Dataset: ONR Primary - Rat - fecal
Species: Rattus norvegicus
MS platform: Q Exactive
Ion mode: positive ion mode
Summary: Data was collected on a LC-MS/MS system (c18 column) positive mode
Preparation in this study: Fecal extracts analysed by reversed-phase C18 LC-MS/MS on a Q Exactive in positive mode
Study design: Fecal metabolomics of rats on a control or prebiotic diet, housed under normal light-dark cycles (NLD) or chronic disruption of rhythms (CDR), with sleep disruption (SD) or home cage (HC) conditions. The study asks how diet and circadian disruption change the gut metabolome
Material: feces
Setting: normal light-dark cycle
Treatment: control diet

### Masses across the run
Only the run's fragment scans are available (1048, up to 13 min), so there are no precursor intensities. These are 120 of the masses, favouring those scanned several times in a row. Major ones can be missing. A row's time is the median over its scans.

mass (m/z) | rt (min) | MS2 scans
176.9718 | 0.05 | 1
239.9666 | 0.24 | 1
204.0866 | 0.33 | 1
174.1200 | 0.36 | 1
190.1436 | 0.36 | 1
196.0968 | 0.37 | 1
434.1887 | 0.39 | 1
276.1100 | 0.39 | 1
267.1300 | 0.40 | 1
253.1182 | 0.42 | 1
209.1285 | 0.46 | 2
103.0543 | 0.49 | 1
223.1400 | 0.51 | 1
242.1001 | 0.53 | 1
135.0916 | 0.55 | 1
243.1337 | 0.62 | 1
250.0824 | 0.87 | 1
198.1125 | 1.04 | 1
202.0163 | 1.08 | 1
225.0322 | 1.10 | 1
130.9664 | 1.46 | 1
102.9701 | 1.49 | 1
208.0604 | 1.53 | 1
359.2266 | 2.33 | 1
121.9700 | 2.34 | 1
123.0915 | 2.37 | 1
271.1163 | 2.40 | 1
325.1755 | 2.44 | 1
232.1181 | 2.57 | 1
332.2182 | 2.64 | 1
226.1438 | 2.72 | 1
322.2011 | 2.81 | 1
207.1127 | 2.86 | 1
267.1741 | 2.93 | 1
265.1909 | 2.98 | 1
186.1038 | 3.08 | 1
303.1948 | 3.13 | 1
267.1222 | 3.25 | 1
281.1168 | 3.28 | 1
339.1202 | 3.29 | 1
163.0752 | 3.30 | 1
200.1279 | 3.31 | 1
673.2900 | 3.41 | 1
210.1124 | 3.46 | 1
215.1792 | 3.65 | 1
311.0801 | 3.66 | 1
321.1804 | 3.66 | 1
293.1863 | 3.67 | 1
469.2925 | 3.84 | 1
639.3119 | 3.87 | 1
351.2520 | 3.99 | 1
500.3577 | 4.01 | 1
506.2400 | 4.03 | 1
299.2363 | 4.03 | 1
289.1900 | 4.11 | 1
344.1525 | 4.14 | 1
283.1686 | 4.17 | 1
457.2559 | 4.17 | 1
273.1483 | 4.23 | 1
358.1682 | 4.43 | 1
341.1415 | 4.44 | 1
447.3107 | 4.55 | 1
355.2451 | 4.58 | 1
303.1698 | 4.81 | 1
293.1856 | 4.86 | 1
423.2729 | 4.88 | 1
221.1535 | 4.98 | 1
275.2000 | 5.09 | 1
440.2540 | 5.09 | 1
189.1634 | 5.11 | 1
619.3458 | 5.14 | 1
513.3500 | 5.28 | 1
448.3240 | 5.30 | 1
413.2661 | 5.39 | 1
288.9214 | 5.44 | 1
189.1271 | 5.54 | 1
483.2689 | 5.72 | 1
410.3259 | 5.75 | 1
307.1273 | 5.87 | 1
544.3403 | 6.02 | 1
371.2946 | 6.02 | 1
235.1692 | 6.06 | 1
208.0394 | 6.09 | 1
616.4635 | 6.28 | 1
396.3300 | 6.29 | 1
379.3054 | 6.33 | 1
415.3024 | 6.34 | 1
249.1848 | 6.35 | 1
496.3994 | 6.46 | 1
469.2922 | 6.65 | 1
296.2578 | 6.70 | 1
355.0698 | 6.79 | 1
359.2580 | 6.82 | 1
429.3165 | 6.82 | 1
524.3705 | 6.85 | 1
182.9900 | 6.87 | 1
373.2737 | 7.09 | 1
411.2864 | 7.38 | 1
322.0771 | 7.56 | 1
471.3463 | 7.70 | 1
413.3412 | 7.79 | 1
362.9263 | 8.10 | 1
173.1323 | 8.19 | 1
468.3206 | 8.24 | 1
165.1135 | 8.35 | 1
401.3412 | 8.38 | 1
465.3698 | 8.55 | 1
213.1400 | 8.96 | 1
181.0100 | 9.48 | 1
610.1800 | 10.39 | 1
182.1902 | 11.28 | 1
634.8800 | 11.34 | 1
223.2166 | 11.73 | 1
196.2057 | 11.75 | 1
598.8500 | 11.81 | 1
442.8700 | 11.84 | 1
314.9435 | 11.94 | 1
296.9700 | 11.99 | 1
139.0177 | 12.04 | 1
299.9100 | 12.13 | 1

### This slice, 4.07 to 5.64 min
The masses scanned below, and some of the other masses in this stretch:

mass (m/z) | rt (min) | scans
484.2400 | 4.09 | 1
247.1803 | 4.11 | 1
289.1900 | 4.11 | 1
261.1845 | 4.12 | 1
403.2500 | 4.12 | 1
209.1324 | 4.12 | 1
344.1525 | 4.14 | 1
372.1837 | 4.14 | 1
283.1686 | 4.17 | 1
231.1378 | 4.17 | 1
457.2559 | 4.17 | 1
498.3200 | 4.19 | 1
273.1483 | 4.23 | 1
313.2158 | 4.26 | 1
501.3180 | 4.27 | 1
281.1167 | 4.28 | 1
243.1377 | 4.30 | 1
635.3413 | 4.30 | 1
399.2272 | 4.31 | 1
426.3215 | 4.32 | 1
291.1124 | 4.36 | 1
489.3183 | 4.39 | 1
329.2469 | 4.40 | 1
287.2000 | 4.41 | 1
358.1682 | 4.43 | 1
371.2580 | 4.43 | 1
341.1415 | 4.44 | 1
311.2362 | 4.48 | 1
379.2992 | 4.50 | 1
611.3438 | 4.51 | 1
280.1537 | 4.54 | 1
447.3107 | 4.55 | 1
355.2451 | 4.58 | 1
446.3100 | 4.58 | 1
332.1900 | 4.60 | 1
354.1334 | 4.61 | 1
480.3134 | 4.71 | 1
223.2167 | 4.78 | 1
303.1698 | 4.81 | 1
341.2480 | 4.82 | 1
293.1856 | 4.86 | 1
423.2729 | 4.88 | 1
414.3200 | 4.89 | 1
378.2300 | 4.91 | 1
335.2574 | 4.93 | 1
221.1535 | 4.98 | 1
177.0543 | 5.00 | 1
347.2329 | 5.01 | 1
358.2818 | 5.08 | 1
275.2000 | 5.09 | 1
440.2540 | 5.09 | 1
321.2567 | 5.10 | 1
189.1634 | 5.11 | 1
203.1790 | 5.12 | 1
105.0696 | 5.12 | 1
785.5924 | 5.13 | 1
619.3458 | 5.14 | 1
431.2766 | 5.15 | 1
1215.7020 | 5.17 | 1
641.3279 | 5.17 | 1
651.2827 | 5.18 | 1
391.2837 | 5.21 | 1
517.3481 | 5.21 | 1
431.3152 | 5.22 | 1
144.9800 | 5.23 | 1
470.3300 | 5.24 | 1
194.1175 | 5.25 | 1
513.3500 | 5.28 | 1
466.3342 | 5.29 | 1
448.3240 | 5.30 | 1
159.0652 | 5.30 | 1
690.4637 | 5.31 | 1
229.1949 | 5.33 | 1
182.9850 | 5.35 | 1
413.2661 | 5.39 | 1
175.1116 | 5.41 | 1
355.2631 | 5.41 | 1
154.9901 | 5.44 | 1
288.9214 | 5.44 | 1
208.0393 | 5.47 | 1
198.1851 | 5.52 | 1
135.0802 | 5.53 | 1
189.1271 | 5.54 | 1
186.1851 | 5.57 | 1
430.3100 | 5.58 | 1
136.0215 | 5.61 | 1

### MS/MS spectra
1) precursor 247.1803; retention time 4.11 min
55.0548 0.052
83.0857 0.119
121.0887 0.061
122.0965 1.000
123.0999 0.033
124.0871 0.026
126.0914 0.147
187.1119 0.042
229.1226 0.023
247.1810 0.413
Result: Composition C15H23N2O+; not identified further. Confidence 0.98.
Assigned peaks:
  m/z 55.0548 C4H7+
  m/z 83.0857 C6H11+
  m/z 122.0965 C8H12N+
  m/z 126.0914 C7H12NO+
  m/z 187.1119 C13H15O+ (C2H8N2 lost)
  m/z 247.1810 precursor

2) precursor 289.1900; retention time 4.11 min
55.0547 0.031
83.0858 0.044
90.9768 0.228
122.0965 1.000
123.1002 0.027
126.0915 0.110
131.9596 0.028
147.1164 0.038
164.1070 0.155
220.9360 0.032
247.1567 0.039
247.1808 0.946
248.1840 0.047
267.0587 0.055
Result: Composition C17H25N2O2+; not identified further. Confidence 0.97.
Assigned peaks:
  m/z 83.0858 C6H11+
  m/z 122.0965 C8H12N+
  m/z 126.0915 C7H12NO+
  m/z 164.1070 C10H14NO+
  m/z 247.1808 C15H23N2O+ (C2H2O lost)

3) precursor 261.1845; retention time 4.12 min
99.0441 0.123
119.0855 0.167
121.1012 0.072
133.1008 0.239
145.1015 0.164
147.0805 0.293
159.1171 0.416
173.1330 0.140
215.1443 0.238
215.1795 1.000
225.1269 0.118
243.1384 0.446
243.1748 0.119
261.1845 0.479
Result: Likely formula C17H24O2 ([M+H]+, ion C17H25O2+). Confidence 0.90.
Assigned peaks:
  m/z 99.0441 C5H7O2+
  m/z 119.0855 C9H11+
  m/z 121.1012 C9H13+
  m/z 133.1008 C10H13+
  m/z 145.1015 C11H13+
  m/z 147.0805 C10H11O+
  m/z 159.1171 C12H15+
  m/z 173.1330 C13H17+ (C4H8O2 lost)
  m/z 215.1795 C16H23+ (CH2O2 lost)
  m/z 243.1748 C17H23O+ (H2O lost)
  m/z 261.1845 precursor

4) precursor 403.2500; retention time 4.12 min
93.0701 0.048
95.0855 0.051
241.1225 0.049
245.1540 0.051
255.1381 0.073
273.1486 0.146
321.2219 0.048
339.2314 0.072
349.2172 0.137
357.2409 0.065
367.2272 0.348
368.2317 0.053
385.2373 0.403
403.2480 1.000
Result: Composition C24H35O5+; not identified further. Confidence 1.00. Class: Steroids and steroid derivatives.
Assigned peaks:
  m/z 93.0701 C7H9+
  m/z 95.0855 C7H11+
  m/z 241.1225 C16H17O2+
  m/z 245.1540 C16H21O2+
  m/z 255.1381 C17H19O2+
  m/z 273.1486 C17H21O3+
  m/z 321.2219 C23H29O+
  m/z 339.2314 C23H31O2+ (CH2O2 + H2O lost)
  m/z 349.2172 C24H29O2+ (3 H2O lost)
  m/z 367.2272 C24H31O3+ (2 H2O lost)
  m/z 385.2373 C24H33O4+ (H2O lost)
  m/z 403.2480 precursor

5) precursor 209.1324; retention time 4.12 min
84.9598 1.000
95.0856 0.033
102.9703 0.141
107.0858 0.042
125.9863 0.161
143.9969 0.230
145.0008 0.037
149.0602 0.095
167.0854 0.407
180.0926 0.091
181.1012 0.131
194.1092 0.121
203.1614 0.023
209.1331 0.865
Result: Reads as calcium adduct ion (CaC10H21N2+). Confidence 0.58.

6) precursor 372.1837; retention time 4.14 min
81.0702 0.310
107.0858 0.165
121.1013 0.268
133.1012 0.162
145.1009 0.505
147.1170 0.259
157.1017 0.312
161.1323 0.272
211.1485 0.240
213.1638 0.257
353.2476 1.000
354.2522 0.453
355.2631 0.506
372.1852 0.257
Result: Fragments with one fitting formula: 161.1323 C12H17+, 157.1017 C12H13+, 147.1170 C11H15+, 145.1009 C11H13+, 133.1012 C10H13+, 121.1013 C9H13+, 107.0858 C8H11+, 81.0702 C6H9+.

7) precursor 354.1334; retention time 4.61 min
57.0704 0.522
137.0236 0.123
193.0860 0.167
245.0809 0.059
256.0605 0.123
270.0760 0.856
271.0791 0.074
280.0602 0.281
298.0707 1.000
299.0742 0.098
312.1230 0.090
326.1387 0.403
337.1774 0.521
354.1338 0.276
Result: Composition C20H20NO5+; not identified further. Confidence 0.98.
Assigned peaks:
  m/z 57.0704 C4H9+
  m/z 137.0236 C7H5O3+
  m/z 193.0860 C11H13O3+
  m/z 245.0809 C14H13O4+
  m/z 256.0605 C14H10NO4+ (C6H10O lost)
  m/z 270.0760 C15H12NO4+ (C5H8O lost)
  m/z 280.0602 C16H10NO4+ (C4H10O lost)
  m/z 298.0707 C16H12NO5+ (C4H8 lost)
  m/z 312.1230 C18H18NO4+ (C2H2O lost)
  m/z 326.1387 C19H20NO4+ (CO lost)
  m/z 354.1338 precursor

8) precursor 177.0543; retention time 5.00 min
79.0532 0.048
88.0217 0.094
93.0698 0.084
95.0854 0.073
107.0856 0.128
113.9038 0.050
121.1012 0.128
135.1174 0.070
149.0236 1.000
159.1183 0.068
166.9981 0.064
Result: Composition C10H9O3+; not identified further. Confidence 0.96.
Assigned peaks:
  m/z 93.0698 C7H9+ (C3O3 lost)
  m/z 149.0236 C8H5O3+ (C2H4 lost)
Ranked candidates for C10H10O4 [M+H-H2O]+:
  Monoethyl phthalate, CCOC(=O)c1ccccc1C(=O)O, p=0.19
  none of these, p=0.81

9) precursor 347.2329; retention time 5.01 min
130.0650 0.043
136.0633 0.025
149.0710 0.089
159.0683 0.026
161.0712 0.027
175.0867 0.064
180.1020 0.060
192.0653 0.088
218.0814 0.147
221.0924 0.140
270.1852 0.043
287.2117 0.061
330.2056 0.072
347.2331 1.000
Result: Likely formula C20H30N2O3 ([M+H]+, ion C20H31N2O3+). Confidence 0.89.
Assigned peaks:
  m/z 130.0650 C9H8N+
  m/z 136.0633 C7H8N2O+•
  m/z 149.0710 C8H9N2O+
  m/z 159.0683 C10H9NO+•
  m/z 161.0712 C9H9N2O+
  m/z 175.0867 C10H11N2O+
  m/z 180.1020 C10H14NO2+
  m/z 192.0653 C10H10NO3+
  m/z 218.0814 C12H12NO3+
  m/z 221.0924 C11H13N2O3+
  m/z 270.1852 C18H24NO+ (C2H7NO2 lost)
  m/z 287.2117 C18H27N2O+ (C2H4O2 lost)
  m/z 330.2056 C20H28NO3+ (NH3 lost)
  m/z 347.2331 precursor

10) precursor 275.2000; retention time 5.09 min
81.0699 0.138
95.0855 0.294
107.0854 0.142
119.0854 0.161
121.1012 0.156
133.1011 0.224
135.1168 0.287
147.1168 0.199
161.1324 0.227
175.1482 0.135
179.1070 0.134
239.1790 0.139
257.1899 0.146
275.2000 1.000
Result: Neutral losses: H2O to 257.1899, 2 H2O to 239.1790. Fragments with one fitting formula: 161.1324 C12H17+, 147.1168 C11H15+, 135.1168 C10H15+, 133.1011 C10H13+, 121.1012 C9H13+, 119.0854 C9H11+, 107.0854 C8H11+, 95.0855 C7H11+, 81.0699 C6H9+.

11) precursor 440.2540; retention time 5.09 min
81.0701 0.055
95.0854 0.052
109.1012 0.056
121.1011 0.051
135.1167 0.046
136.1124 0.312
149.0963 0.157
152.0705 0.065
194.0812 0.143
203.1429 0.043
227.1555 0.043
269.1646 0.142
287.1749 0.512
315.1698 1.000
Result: Tentative composition C25H34N3O4+. This spectrum alone may not be enough to confirm it. Confidence 0.63.
Assigned peaks:
  m/z 81.0701 C6H9+
  m/z 95.0854 C7H11+
  m/z 109.1012 C8H13+
  m/z 121.1011 C9H13+
  m/z 135.1167 C10H15+
  m/z 136.1124 C9H14N+
  m/z 149.0963 C10H13O+
  m/z 152.0705 C8H10NO2+
  m/z 194.0812 C10H12NO3+
  m/z 203.1429 C14H19O+
  m/z 269.1646 C17H21N2O+
  m/z 287.1749 C17H23N2O2+
  m/z 315.1698 C18H23N2O3+

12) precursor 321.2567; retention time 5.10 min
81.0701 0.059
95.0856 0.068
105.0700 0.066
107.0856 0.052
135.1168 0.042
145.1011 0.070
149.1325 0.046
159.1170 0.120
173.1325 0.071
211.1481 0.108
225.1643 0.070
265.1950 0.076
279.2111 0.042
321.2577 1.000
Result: Tentative composition C24H33+. A better scan would help confirm this. Confidence 0.84.
Assigned peaks:
  m/z 81.0701 C6H9+
  m/z 95.0856 C7H11+
  m/z 105.0700 C8H9+
  m/z 107.0856 C8H11+
  m/z 135.1168 C10H15+
  m/z 145.1011 C11H13+
  m/z 149.1325 C11H17+
  m/z 159.1170 C12H15+
  m/z 173.1325 C13H17+
  m/z 211.1481 C16H19+
  m/z 225.1643 C17H21+ (C7H12 lost)
  m/z 265.1950 C20H25+ (C4H8 lost)
  m/z 279.2111 C21H27+ (C3H6 lost)
  m/z 321.2577 precursor
Ranked candidates for C24H36O2 [M+H-2H2O]+:
  CC12CCC(O)CC1=CC(O)C1C2CCC2(C)C(C3=CCCC3)CCC12, p=0.26
  CC#CC(C)(O)C1CCC2C3CC=C4CC(O)CCC4(C)C3CCC21C, p=0.05
  CC12CCC(C3=CCCC3)CC1=CC(O)C1C2CCC2(C)C(O)CCC12, p=0.05
  C=CCC1(O)CC2C3CC=C4CC(O)CCC4(C)C3CCC2(C)C1=CC, p=0.03
  none of these, p=0.61

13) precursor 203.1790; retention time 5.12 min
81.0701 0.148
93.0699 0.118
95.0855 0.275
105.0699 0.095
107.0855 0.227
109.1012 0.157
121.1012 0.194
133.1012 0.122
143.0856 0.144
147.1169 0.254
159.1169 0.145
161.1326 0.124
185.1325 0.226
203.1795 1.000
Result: Composition C15H23+; not identified further. Confidence 1.00.
Assigned peaks:
  m/z 81.0701 C6H9+
  m/z 93.0699 C7H9+
  m/z 95.0855 C7H11+
  m/z 105.0699 C8H9+ (C7H14 lost)
  m/z 107.0855 C8H11+ (C7H12 lost)
  m/z 109.1012 C8H13+ (C7H10 lost)
  m/z 121.1012 C9H13+ (C6H10 lost)
  m/z 133.1012 C10H13+ (C5H10 lost)
  m/z 147.1169 C11H15+ (C4H8 lost)
  m/z 159.1169 C12H15+ (C3H8 lost)
  m/z 161.1326 C12H17+ (C3H6 lost)
  m/z 203.1795 precursor

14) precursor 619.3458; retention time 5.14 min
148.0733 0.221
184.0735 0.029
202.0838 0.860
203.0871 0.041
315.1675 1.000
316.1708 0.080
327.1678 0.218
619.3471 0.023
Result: [M+Na]+ of C33H48N4O6, probably Stercobilinogen, CCC1C(=O)NC(Cc2[nH]c(Cc3[nH]c(CC4NC(=O)C(C)C4CC)c(C)c3CCC(=O)O)c(CCC(=O)O)c2C)C1C. Confidence 0.77.
Assigned peaks:
  m/z 148.0733 C7H11NNaO+
  m/z 202.0838 C10H13NNaO2+
  m/z 619.3471 precursor
Ranked candidates for C33H48N4O6 [M+Na]+:
  Stercobilinogen, CCC1C(=O)NC(Cc2[nH]c(Cc3[nH]c(CC4NC(=O)C(C)C4CC)c(C)c3CCC(=O)O)c(CCC(=O)O)c2C)C1C, p=0.77
  none of these, p=0.23

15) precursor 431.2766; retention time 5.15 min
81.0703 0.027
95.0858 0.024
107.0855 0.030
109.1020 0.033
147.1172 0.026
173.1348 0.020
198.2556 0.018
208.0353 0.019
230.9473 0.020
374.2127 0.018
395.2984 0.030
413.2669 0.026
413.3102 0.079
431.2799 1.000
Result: Neutral losses: H2O to 413.2669. Fragments with one fitting formula: 147.1172 C11H15+, 107.0855 C8H11+, 95.0858 C7H11+, 81.0703 C6H9+.

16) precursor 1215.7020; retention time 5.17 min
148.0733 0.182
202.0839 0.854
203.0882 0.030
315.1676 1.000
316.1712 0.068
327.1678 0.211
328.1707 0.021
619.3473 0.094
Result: Appears at about the same time as scan 14, and together they fit one molecule, C33H48N4O6, as [M+Na]+ there and [2M+Na]+ here. So this ion is probably C66H96N8NaO12+.
Assigned peaks:
  m/z 148.0733 C7H11NNaO+

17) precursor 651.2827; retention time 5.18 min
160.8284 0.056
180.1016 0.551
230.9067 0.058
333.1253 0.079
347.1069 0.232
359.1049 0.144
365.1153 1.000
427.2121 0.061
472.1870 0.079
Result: Tentative formulas, best first: C40H40N2NaO5+ 0.58. The first would be C40H40N2O5 as [M+Na]+. Assuming C40H40N2NaO5+: fragment formulas: 472.1870 C30H27NNaO3+, 365.1153 C23H18NaO3+, 359.1049 C24H16NaO2+, 347.1069 C25H15O2+, 333.1253 C23H18NaO+, 180.1016 C10H14NO2+.

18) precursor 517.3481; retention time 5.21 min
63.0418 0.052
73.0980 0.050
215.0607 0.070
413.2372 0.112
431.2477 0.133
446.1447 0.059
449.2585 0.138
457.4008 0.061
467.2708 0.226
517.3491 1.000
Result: Tentative composition C29H50NaO6+. A better scan would help confirm this.

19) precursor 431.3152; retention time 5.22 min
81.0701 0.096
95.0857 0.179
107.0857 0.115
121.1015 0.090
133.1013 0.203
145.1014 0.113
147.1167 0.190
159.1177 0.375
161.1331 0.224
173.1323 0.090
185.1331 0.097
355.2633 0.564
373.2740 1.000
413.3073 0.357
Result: [M+H-2H2O]+ of C27H46O6; a weak lead is CC(CCC(=O)OCCCO)C1CCC2C3C(O)C(O)C4CC(O)CCC4(C)C3CCC12C or something close to it. Confidence 0.57. Class: Steroids and steroid derivatives.
Assigned peaks:
  m/z 81.0701 C6H9+
  m/z 95.0857 C7H11+
  m/z 107.0857 C8H11+
  m/z 121.1015 C9H13+
  m/z 133.1013 C10H13+
  m/z 145.1014 C11H13+
  m/z 147.1167 C11H15+
  m/z 159.1177 C12H15+
  m/z 161.1331 C12H17+
  m/z 173.1323 C13H17+
  m/z 185.1331 C14H17+
  m/z 355.2633 C24H35O2+ (C3H8O2 lost)
  m/z 373.2740 C24H37O3+ (C3H6O lost)
Ranked candidates for C27H46O6 [M+H-2H2O]+:
  CC(CCC(=O)OCCCO)C1CCC2C3C(O)C(O)C4CC(O)CCC4(C)C3CCC12C, p=0.13
  none of these, p=0.87

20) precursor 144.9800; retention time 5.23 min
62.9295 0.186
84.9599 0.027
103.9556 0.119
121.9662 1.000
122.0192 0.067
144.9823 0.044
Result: Reads as inorganic or metal-containing ion. Confidence 0.80.

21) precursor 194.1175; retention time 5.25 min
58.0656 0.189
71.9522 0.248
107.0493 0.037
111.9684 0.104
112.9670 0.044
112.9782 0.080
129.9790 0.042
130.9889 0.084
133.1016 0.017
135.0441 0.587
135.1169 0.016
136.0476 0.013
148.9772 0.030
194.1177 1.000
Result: Likely formula C11H16NO2 ([M]+, ion C11H16NO2+). Confidence 0.81.
Assigned peaks:
  m/z 58.0656 C3H8N+
  m/z 107.0493 C7H7O+ (C4H9NO lost)
  m/z 135.0441 C8H7O2+ (C3H9N lost)
  m/z 194.1177 precursor
Ranked candidates for C11H16NO2 [M]+:
  (4-carboxyphenyl)methyl-trimethylazanium, C[N+](C)(C)Cc1ccc(C(=O)O)cc1, p=0.48
  (3-carboxyphenyl)methyl-trimethylazanium, C[N+](C)(C)Cc1cccc(C(=O)O)c1, p=0.03
  none of these, p=0.49

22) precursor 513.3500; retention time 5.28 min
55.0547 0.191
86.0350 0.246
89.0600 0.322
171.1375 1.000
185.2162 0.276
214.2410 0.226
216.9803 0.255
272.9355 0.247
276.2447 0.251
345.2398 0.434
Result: Fragments with one fitting formula: 89.0600 C4H9O2+, 55.0547 C4H7+. Possible markers: 89.0600 (polyethylene glycol unit).

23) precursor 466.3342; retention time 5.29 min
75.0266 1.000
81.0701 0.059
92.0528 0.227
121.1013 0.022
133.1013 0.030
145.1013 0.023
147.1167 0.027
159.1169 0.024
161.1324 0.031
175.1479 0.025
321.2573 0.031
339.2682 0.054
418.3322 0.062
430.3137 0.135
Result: [M+H]+ of C27H47NO3S; a weak lead is CSCCNC(=O)CCC(C)C1CCC2C3CCC4CC(O)CCC4(C)C3CC(O)C12C or something close to it. Confidence 0.52. Class: Steroids and steroid derivatives.
Assigned peaks:
  m/z 75.0266 C3H7S+
  m/z 81.0701 C6H9+
  m/z 92.0528 C3H10NS+
  m/z 339.2682 C24H35O+
  m/z 418.3322 C26H44NO3+ (CH4S lost)
  m/z 430.3137 C27H44NOS+ (2 H2O lost)
Ranked candidates for C27H47NO3S [M+H]+:
  CSCCNC(=O)CCC(C)C1CCC2C3CCC4CC(O)CCC4(C)C3CC(O)C12C, p=0.24
  CSCCNC(=O)CCC(C)C1CCC2C3C(O)CC4CC(O)CCC4(C)C3CCC12C, p=0.19
  none of these, p=0.57

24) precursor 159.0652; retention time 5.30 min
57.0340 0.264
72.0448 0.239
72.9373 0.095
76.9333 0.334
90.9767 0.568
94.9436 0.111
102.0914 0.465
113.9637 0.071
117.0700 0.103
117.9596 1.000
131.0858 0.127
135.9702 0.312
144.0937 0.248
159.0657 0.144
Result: Reads as inorganic or metal-containing ion. A better scan would help confirm this. Confidence 0.78.

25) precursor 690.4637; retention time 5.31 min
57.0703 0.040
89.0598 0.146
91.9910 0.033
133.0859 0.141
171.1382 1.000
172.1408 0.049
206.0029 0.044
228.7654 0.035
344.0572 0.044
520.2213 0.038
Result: [M+NH4]+ of C32H64O14, probably CCCCCCCC(=O)OCCOCCOCCOCCOCCOCCOCCOCCOCCOCCOCCOCCO. Confidence 0.75. Class: Fatty Acyls.
Assigned peaks:
  m/z 57.0703 C4H9+ from *CCCC
  m/z 89.0598 C4H9O2+ from *CCOCCO
  m/z 133.0859 C6H13O3+ from *CCOCCOCCO
  m/z 171.1382 C10H19O2+ from *CCOC(=O)CCCCCCC
Ranked candidates for C32H64O14 [M+NH4]+:
  CCCCCCCC(=O)OCCOCCOCCOCCOCCOCCOCCOCCOCCOCCOCCOCCO, p=0.75
  none of these, p=0.25

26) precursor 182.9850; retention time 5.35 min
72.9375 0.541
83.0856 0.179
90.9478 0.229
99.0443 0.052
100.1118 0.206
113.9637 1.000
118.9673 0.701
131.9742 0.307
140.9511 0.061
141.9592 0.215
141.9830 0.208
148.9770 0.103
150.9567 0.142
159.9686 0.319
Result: Reads as inorganic or metal-containing ion. Confidence 0.80.

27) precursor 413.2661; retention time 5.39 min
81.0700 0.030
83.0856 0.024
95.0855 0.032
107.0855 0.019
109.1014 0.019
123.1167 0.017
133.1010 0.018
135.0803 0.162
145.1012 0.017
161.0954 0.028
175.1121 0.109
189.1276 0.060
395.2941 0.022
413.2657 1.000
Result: [M+Na]+ of C24H38O4; a weak lead is 3a,7k-chenodeoxy-cholic-acid, CC(CCC(=O)O)C1CCC2C3C(=O)CC4CC(O)CCC4(C)C3CCC12C or something close to it. Confidence 0.63.
Assigned peaks:
  m/z 81.0700 C6H9+
  m/z 83.0856 C6H11+
  m/z 95.0855 C7H11+
  m/z 107.0855 C8H11+
  m/z 109.1014 C8H13+
  m/z 123.1167 C9H15+
  m/z 133.1010 C10H13+
  m/z 135.0803 C9H11O+
  m/z 145.1012 C11H13+
  m/z 161.0954 C11H13O+
  m/z 175.1121 C12H15O+
  m/z 189.1276 C13H17O+
  m/z 413.2657 precursor

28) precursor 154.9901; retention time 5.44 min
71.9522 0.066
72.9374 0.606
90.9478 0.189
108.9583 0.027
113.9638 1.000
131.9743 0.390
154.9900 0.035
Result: Reads as inorganic or metal-containing ion. Confidence 0.80.

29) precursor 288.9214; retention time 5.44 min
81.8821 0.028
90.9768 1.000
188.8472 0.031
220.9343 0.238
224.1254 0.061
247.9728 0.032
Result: Reads as inorganic or metal-containing ion. Confidence 0.65.

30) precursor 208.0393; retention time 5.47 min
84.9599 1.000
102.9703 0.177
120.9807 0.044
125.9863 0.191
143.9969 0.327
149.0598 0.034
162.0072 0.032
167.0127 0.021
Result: Reads as calcium adduct ion (CaC7H10N3O2+). Confidence 0.80.

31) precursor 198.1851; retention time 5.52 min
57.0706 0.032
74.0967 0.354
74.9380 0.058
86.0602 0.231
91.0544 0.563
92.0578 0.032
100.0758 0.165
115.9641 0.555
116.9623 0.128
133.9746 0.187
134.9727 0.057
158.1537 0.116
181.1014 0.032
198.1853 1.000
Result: Tentative composition C12H24NO+. Confidence 0.90.
Assigned peaks:
  m/z 57.0706 C4H9+
  m/z 74.0967 C4H12N+
  m/z 86.0602 C4H8NO+
  m/z 91.0544 C7H7+
  m/z 100.0758 C5H10NO+ (C7H14 lost)
  m/z 158.1537 C9H20NO+ (C3H4 lost)
  m/z 198.1853 precursor

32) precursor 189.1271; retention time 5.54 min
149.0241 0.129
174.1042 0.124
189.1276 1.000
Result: Likely formula C13H16O ([M+H]+, ion C13H17O+).

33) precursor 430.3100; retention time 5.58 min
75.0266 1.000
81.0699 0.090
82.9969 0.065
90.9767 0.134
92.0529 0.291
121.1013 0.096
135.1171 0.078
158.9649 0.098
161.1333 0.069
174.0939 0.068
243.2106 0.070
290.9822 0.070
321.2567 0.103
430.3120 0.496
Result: Fragments with one fitting formula: 135.1171 C10H15+, 121.1013 C9H13+, 81.0699 C6H9+.

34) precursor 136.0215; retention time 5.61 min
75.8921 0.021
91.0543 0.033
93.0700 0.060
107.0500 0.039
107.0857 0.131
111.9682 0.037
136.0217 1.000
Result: Tentative composition C7H6NS+. A better scan would help confirm this.

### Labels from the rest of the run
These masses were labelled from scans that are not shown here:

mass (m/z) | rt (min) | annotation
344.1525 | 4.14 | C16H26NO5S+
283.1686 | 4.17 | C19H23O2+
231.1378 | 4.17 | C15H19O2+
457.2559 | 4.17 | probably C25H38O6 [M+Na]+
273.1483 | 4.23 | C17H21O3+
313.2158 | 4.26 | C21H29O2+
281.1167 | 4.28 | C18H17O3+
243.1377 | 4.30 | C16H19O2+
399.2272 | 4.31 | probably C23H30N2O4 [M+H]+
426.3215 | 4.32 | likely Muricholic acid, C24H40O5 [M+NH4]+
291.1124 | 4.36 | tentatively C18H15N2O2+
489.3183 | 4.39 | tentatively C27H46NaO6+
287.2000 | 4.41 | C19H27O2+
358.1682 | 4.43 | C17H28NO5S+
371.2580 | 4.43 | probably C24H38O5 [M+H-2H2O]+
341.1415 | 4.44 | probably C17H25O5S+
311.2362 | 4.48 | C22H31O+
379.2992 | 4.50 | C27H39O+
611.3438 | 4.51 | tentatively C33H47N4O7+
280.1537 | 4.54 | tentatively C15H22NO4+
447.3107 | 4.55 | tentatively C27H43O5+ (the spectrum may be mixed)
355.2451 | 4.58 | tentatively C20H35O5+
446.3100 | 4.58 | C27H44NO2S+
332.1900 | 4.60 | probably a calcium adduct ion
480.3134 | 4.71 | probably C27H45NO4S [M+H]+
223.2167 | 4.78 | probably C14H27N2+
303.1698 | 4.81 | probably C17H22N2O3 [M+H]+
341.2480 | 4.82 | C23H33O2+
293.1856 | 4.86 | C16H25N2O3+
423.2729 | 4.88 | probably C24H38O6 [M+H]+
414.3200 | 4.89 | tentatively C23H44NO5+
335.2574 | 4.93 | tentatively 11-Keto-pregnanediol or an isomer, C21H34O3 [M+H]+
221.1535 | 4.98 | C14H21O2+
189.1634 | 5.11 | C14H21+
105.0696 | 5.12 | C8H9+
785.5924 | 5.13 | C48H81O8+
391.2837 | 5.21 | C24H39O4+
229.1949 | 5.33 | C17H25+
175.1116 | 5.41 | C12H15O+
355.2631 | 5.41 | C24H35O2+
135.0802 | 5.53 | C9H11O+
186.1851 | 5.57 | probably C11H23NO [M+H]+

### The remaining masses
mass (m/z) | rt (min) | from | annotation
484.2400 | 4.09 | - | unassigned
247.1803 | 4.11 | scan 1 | C15H23N2O+
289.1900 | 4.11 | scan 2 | C17H25N2O2+
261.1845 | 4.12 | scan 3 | probably C17H24O2 [M+H]+
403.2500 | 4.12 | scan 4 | C24H35O5+
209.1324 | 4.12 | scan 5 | probably a calcium adduct ion
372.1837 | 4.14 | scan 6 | unassigned
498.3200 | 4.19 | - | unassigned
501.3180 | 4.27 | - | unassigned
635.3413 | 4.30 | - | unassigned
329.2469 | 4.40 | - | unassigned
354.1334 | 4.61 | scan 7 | C20H20NO5+
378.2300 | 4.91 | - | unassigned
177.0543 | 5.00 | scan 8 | C10H9O3+
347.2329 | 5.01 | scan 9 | probably C20H30N2O3 [M+H]+
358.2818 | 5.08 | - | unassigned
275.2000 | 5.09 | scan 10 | unassigned
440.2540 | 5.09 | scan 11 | tentatively C25H34N3O4+
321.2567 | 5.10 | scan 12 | tentatively C24H33+
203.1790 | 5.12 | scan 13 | C15H23+
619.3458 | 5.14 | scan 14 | likely Stercobilinogen, C33H48N4O6 [M+Na]+
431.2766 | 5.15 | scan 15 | unassigned
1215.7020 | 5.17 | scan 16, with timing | probably [2M+Na]+ of the molecule that gives 619.3458 (likely Stercobilinogen)
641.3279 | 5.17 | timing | probably [M+2Na-H]+ of the molecule that gives 619.3458 (likely Stercobilinogen)
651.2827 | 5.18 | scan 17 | unassigned
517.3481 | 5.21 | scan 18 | tentatively C29H50NaO6+
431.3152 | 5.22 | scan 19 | tentatively CC(CCC(=O)OCCCO)C1CCC2C3C(O)C(O)C4CC(O)CCC4(C)C3CCC12C or an isomer, C27H46O6 [M+H-2H2O]+
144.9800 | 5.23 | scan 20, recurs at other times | probably an inorganic or metal-containing ion (perhaps background, or a peak's tail)
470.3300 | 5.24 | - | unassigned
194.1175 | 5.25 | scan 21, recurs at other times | probably C11H16NO2 [M]+ (perhaps background, or a peak's tail)
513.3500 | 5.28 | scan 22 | unassigned
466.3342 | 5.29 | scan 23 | tentatively CSCCNC(=O)CCC(C)C1CCC2C3CCC4CC(O)CCC4(C)C3CC(O)C12C or an isomer, C27H47NO3S [M+H]+
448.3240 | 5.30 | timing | probably [M+H-H2O]+ of the molecule that gives 466.3342 (C27H47NO3S)
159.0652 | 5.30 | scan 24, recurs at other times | probably an inorganic or metal-containing ion (perhaps background, or a peak's tail)
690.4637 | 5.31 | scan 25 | likely CCCCCCCC(=O)OCCOCCOCCOCCOCCOCCOCCOCCOCCOCCOCCOCCO, C32H64O14 [M+NH4]+, usually a lab contaminant
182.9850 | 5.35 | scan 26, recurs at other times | probably an inorganic or metal-containing ion (perhaps background, or a peak's tail)
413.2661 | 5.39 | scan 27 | tentatively 3a,7k-chenodeoxy-cholic-acid or an isomer, C24H38O4 [M+Na]+
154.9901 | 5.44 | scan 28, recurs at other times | probably an inorganic or metal-containing ion (perhaps background, or a peak's tail)
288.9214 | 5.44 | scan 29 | probably an inorganic or metal-containing ion
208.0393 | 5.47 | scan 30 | probably a calcium adduct ion
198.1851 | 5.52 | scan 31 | tentatively C12H24NO+
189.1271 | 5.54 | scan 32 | probably C13H16O [M+H]+
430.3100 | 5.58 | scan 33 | unassigned
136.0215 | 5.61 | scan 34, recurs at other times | tentatively C7H6NS+ (perhaps background, or a peak's tail)

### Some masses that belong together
- At 5.14 min, 3 masses probably come from one molecule, likely Stercobilinogen (C33H48N4O6): 619.3458 [M+Na]+, 641.3279 [M+2Na-H]+ and 1215.7020 [2M+Na]+.
- At 5.29 min, 2 masses probably come from one molecule, tentatively CSCCNC(=O)CCC(C)C1CCC2C3CCC4CC(O)CCC4(C)C3CC(O)C12C or an isomer (C27H47NO3S): 466.3342 [M+H]+ and 448.3240 [M+H-H2O]+.